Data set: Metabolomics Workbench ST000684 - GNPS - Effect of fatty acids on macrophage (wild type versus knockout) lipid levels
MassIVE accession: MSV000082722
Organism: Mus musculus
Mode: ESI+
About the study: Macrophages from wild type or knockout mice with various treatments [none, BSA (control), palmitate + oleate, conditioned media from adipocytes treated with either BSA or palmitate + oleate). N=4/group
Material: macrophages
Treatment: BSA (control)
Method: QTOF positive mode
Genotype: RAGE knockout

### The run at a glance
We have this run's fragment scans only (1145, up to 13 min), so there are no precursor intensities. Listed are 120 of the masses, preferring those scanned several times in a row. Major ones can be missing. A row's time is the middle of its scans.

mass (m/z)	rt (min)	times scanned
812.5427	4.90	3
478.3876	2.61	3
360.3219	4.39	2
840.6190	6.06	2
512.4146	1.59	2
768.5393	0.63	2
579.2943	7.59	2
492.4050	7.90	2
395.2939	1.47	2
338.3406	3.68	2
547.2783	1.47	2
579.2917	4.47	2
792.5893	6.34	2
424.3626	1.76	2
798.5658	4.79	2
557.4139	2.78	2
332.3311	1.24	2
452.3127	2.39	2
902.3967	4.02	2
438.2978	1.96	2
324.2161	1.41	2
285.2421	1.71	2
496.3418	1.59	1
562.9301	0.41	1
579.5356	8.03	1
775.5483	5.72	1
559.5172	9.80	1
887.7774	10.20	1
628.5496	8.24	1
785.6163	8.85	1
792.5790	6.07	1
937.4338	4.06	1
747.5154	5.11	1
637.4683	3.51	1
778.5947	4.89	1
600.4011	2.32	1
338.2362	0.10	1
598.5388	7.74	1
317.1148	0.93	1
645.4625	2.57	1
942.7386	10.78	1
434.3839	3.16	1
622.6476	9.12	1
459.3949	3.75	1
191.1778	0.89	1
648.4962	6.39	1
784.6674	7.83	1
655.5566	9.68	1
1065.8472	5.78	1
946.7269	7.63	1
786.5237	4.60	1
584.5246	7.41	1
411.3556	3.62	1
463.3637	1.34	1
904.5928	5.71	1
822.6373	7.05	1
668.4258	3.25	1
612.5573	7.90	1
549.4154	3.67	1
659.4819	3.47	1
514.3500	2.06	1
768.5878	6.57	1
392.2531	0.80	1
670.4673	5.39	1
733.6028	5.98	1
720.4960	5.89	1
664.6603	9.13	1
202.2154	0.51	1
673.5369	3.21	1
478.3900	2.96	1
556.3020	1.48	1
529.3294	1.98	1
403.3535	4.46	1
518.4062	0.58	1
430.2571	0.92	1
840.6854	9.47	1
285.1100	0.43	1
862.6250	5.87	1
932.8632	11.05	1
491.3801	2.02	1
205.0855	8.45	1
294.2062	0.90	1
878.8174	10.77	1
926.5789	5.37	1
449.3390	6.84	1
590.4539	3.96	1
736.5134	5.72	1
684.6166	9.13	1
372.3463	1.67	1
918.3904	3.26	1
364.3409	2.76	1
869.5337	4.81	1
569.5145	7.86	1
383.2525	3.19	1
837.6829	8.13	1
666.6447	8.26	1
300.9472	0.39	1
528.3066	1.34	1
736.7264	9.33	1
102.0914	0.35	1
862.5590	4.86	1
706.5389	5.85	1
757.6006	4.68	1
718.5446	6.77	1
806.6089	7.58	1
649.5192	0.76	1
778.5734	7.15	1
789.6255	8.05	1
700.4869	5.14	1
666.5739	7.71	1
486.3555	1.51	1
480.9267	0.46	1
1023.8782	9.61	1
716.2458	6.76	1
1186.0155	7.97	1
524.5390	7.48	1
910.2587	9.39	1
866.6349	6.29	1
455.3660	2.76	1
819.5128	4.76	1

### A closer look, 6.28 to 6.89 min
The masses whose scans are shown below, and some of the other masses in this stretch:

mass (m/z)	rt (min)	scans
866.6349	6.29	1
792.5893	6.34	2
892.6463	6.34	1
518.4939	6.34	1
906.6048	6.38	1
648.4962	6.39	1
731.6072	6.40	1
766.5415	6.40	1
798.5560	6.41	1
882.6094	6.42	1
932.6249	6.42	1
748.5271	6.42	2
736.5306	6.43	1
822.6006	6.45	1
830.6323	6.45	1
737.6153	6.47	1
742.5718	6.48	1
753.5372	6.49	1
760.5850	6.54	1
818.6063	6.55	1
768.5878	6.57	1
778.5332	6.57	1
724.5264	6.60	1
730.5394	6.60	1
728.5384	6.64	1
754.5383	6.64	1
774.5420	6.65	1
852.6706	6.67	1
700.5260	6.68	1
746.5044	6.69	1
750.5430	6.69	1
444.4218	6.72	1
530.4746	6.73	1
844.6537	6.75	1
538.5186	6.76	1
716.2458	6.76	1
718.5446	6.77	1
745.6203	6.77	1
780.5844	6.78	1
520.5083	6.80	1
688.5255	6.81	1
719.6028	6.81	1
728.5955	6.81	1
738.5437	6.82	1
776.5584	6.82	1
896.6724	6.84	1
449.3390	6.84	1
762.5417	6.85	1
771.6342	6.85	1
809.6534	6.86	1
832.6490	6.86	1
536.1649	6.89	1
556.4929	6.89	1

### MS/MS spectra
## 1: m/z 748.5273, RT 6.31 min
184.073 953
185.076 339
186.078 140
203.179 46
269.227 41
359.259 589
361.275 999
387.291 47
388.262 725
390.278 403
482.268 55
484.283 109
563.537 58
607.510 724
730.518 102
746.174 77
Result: Ion formula C43H75NO7P+; adduct and structure open. Confidence 1.00.
Assigned peaks:
  184.073 = C5H15NO4P+
  203.179 = C15H23+
  269.227 = C20H29+
  388.262 = C27H34NO+
  390.278 = C27H36NO+
  484.283 = C25H43NO6P+
  563.537 = C37H71O3+
  607.510 = C41H67O3+
  730.518 = C43H73NO6P+

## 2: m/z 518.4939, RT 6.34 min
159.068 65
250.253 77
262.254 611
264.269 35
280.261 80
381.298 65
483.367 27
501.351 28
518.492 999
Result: Ion formula C34H64NO2+; adduct and structure open. A better scan would help confirm this.

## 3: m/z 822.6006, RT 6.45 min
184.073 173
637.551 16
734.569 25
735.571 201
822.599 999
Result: Ion formula C47H85NO8P+; adduct and structure open.

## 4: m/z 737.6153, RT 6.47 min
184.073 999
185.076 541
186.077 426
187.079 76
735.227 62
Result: A weak lead: PC O-32:0, C40H82NO7P, [M+NH4]+. Confidence 0.61.
Assigned peaks:
  184.073 = C5H15NO4P+

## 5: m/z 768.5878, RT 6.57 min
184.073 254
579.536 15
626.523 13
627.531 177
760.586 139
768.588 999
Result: ether phosphatidylcholine; PC O-36:4; C44H82NO7P; [M+H]+.
Assigned peaks:
  184.073 = C5H15NO4P+
  626.523 = C37H73NO4P+
  627.531 = C41H71O4+
  768.588 = C44H83NO7P+ (precursor)

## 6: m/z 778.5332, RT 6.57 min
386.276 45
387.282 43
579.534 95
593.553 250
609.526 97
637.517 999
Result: Likely formula C44H76NO8P ([M+H]+, ion C44H77NO8P+). Confidence 0.96.
Assigned peaks:
  579.534 = C37H71O4+
  593.553 = C41H71NO+•
  609.526 = C41H69O3+
  637.517 = C42H69O4+

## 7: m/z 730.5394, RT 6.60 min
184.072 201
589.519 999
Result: Ion formula C40H77NO8P+; adduct and structure open. Confidence 0.99.
Assigned peaks:
  184.072 = C5H15NO4P+
  589.519 = C38H69O4+

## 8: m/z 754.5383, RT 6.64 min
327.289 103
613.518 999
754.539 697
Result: Ion formula C42H77NO8P+; adduct and structure open. Confidence 0.99.
Assigned peaks:
  327.289 = C20H39O3+
  613.518 = C40H69O4+
  754.539 = C42H77NO8P+ (precursor)

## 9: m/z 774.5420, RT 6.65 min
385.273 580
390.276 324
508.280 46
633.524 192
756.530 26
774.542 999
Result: Likely formula C45H76NO7P ([M+H]+, ion C45H77NO7P+). Confidence 1.00.
Assigned peaks:
  385.273 = C25H37O3+
  508.280 = C27H43NO6P+
  633.524 = C43H69O3+
  756.530 = C45H75NO6P+
  774.542 = C45H77NO7P+ (precursor)

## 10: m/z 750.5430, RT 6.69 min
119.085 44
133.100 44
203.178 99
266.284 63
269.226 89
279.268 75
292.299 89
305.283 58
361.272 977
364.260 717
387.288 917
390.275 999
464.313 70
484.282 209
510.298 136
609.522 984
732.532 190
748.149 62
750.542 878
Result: Likely formula C43H76NO7P ([M+H]+, ion C43H77NO7P+). Confidence 0.96. Likely class: Glycerophospholipids.
Assigned peaks:
  119.085 = C9H11+
  133.100 = C10H13+
  203.178 = C15H23+
  266.284 = C18H36N+
  269.226 = C20H29+
  279.268 = C19H35O+
  292.299 = C20H38N+
  305.283 = C21H37O+
  361.272 = C23H37O3+
  364.260 = C18H39NO4P+
  387.288 = C25H39O3+
  390.275 = C20H41NO4P+
  464.313 = C23H47NO6P+
  484.282 = C25H43NO6P+
  510.298 = C27H45NO6P+
  609.522 = C41H69O3+
  732.532 = C43H75NO6P+
  750.542 = C43H77NO7P+ (precursor)

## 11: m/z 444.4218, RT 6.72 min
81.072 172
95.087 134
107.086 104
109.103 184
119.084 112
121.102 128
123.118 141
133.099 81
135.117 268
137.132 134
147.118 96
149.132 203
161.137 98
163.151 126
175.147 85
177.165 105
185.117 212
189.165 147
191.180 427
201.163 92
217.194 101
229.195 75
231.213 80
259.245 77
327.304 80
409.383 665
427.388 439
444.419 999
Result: Tentative composition C30H54NO+. A better scan would help confirm this.

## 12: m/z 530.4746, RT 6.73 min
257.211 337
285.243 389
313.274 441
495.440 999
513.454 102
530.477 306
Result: Tentative composition C31H64NO5+.
Assigned peaks:
  257.211 = C15H29O3+
  285.243 = C17H33O3+
  313.274 = C19H37O3+
  495.440 = C31H59O4+
  530.477 = C31H64NO5+ (precursor)

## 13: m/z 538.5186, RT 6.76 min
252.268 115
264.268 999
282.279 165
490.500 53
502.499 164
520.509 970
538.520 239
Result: Lipid: Cer 18:1;O2/16:0 (C34H67NO3, [M+H]+).
Assigned peaks:
  252.268 = C17H34N+
  264.268 = C18H34N+
  282.279 = C18H36NO+
  490.500 = C33H64NO+
  502.499 = C34H64NO+
  520.509 = C34H66NO2+
  538.520 = C34H68NO3+ (precursor)

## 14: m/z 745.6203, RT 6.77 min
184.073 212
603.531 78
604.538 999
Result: Likely formula C42H85N2O6P ([M+H]+, ion C42H86N2O6P+). Confidence 0.95. Likely class: Sphingolipids.
Assigned peaks:
  184.073 = C5H15NO4P+
  604.538 = C35H75NO4P+

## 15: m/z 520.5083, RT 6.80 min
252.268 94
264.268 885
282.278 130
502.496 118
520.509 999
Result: Comes out with scan 13, and together they fit one molecule, C34H67NO3, as [M+H]+ there and [M+H-H2O]+ here. That would make the ion C34H66NO2+.
Assigned peaks:
  252.268 = C17H34N+
  264.268 = C18H34N+
  282.278 = C18H36NO+
  502.496 = C34H64NO+
  520.509 = C34H66NO2+ (precursor)

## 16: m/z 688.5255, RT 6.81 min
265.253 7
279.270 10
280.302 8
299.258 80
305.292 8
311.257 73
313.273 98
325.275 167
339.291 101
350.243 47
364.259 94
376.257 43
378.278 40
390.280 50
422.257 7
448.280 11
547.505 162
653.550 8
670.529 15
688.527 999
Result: Likely formula C38H74NO7P ([M+H]+, ion C38H75NO7P+). Confidence 0.98. Likely class: Glycerophospholipids.
Assigned peaks:
  265.253 = C18H33O+
  299.258 = C18H35O3+
  311.257 = C19H35O3+
  313.273 = C19H37O3+
  339.291 = C24H37N+•
  350.243 = C17H37NO4P+
  364.259 = C18H39NO4P+
  448.280 = C22H43NO6P+
  547.505 = C36H67O3+
  688.527 = C38H75NO7P+ (precursor)

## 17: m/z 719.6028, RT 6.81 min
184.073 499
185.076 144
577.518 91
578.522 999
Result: [M+H]+ of SM 35:0;O2, C40H83N2O6P. Confidence 1.00.
Assigned peaks:
  184.073 = C5H15NO4P+
  578.522 = C33H73NO4P+

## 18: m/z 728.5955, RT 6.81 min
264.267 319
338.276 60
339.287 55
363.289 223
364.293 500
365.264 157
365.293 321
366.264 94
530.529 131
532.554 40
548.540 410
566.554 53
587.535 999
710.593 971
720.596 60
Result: Ion formula C42H83NO6P+; adduct and structure open. This ion alone may not settle the call. Confidence 0.90.
Assigned peaks:
  264.267 = C18H34N+
  339.287 = C21H39O3+
  363.289 = C23H39O3+
  365.293 = C22H39NO3+•
  530.529 = C36H68NO+
  548.540 = C36H70NO2+
  587.535 = C39H71O3+

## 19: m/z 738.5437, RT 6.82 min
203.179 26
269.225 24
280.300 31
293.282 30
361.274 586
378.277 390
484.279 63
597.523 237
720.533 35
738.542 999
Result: Likely formula C42H76NO7P ([M+H]+, ion C42H77NO7P+). Confidence 0.99.
Assigned peaks:
  203.179 = C15H23+
  269.225 = C20H29+
  280.300 = C19H38N+
  293.282 = C20H37O+
  361.274 = C23H37O3+
  484.279 = C25H43NO6P+
  597.523 = C40H69O3+
  720.533 = C42H75NO6P+
  738.542 = C42H77NO7P+ (precursor)

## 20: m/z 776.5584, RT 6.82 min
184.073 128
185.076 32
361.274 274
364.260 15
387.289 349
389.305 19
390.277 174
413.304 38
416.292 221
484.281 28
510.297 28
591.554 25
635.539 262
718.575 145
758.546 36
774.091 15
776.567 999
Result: Mass differences fit H2O to 758.546, C2H8NO4P to 635.539.

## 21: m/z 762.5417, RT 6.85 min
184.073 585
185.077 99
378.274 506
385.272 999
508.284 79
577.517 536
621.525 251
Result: Ion formula C44H77NO7P+; adduct and structure open. Confidence 1.00. Likely class: Glycerophospholipids.
Assigned peaks:
  184.073 = C5H15NO4P+
  378.274 = C19H41NO4P+
  577.517 = C37H69O4+
  621.525 = C42H69O3+

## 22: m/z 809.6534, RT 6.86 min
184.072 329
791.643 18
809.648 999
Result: Likely formula C47H89N2O6P ([M+H]+, ion C47H90N2O6P+). Confidence 0.99.
Assigned peaks:
  184.072 = C5H15NO4P+
  791.643 = C47H88N2O5P+
  809.648 = C47H90N2O6P+ (precursor)

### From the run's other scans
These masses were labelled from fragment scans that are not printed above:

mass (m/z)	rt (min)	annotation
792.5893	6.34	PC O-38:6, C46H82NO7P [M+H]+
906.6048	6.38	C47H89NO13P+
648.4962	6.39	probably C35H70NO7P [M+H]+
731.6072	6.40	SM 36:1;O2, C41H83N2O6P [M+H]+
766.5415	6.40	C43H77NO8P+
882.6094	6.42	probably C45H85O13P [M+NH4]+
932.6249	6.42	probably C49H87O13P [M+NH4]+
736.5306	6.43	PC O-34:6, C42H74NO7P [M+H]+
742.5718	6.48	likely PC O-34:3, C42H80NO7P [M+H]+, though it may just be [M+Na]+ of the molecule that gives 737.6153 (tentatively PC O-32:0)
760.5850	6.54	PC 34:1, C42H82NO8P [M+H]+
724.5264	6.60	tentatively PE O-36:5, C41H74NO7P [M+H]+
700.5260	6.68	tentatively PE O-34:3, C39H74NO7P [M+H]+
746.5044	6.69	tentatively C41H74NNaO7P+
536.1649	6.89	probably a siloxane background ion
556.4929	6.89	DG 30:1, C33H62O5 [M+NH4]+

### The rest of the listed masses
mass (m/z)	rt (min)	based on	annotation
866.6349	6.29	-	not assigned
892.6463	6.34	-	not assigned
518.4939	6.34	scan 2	probably C34H64NO2+
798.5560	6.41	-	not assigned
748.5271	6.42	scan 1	C43H75NO7P+
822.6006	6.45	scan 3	probably C47H85NO8P+
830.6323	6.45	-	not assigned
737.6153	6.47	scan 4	tentatively PC O-32:0, C40H82NO7P [M+NH4]+
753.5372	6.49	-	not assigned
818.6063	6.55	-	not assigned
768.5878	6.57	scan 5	PC O-36:4, C44H82NO7P [M+H]+
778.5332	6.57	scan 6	probably C44H76NO8P [M+H]+
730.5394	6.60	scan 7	C40H77NO8P+
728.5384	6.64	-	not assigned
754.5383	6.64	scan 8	C42H77NO8P+
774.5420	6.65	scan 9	probably C45H76NO7P [M+H]+
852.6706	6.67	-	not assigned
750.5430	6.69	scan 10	probably C43H76NO7P [M+H]+
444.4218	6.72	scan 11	tentatively C30H54NO+
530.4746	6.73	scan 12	tentatively C31H64NO5+
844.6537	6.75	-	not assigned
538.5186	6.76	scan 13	Cer 18:1;O2/16:0, C34H67NO3 [M+H]+
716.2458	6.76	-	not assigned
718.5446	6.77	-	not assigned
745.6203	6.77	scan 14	probably C42H85N2O6P [M+H]+
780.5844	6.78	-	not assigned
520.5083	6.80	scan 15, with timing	probably [M+H-H2O]+ of the molecule that gives 538.5186 (Cer 18:1;O2/16:0)
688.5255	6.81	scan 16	probably C38H74NO7P [M+H]+
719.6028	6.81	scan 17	SM 35:0;O2, C40H83N2O6P [M+H]+
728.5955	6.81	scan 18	probably C42H83NO6P+
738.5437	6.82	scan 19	probably C42H76NO7P [M+H]+
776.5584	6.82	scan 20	not assigned
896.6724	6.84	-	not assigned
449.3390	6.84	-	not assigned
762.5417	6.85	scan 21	C44H77NO7P+
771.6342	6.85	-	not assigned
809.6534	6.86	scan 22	probably C47H89N2O6P [M+H]+
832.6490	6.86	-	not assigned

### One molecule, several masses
- At 6.76 min, 2 masses probably come from one molecule, Cer 18:1;O2/16:0 (C34H67NO3): 538.5186 [M+H]+ and 520.5083 [M+H-H2O]+.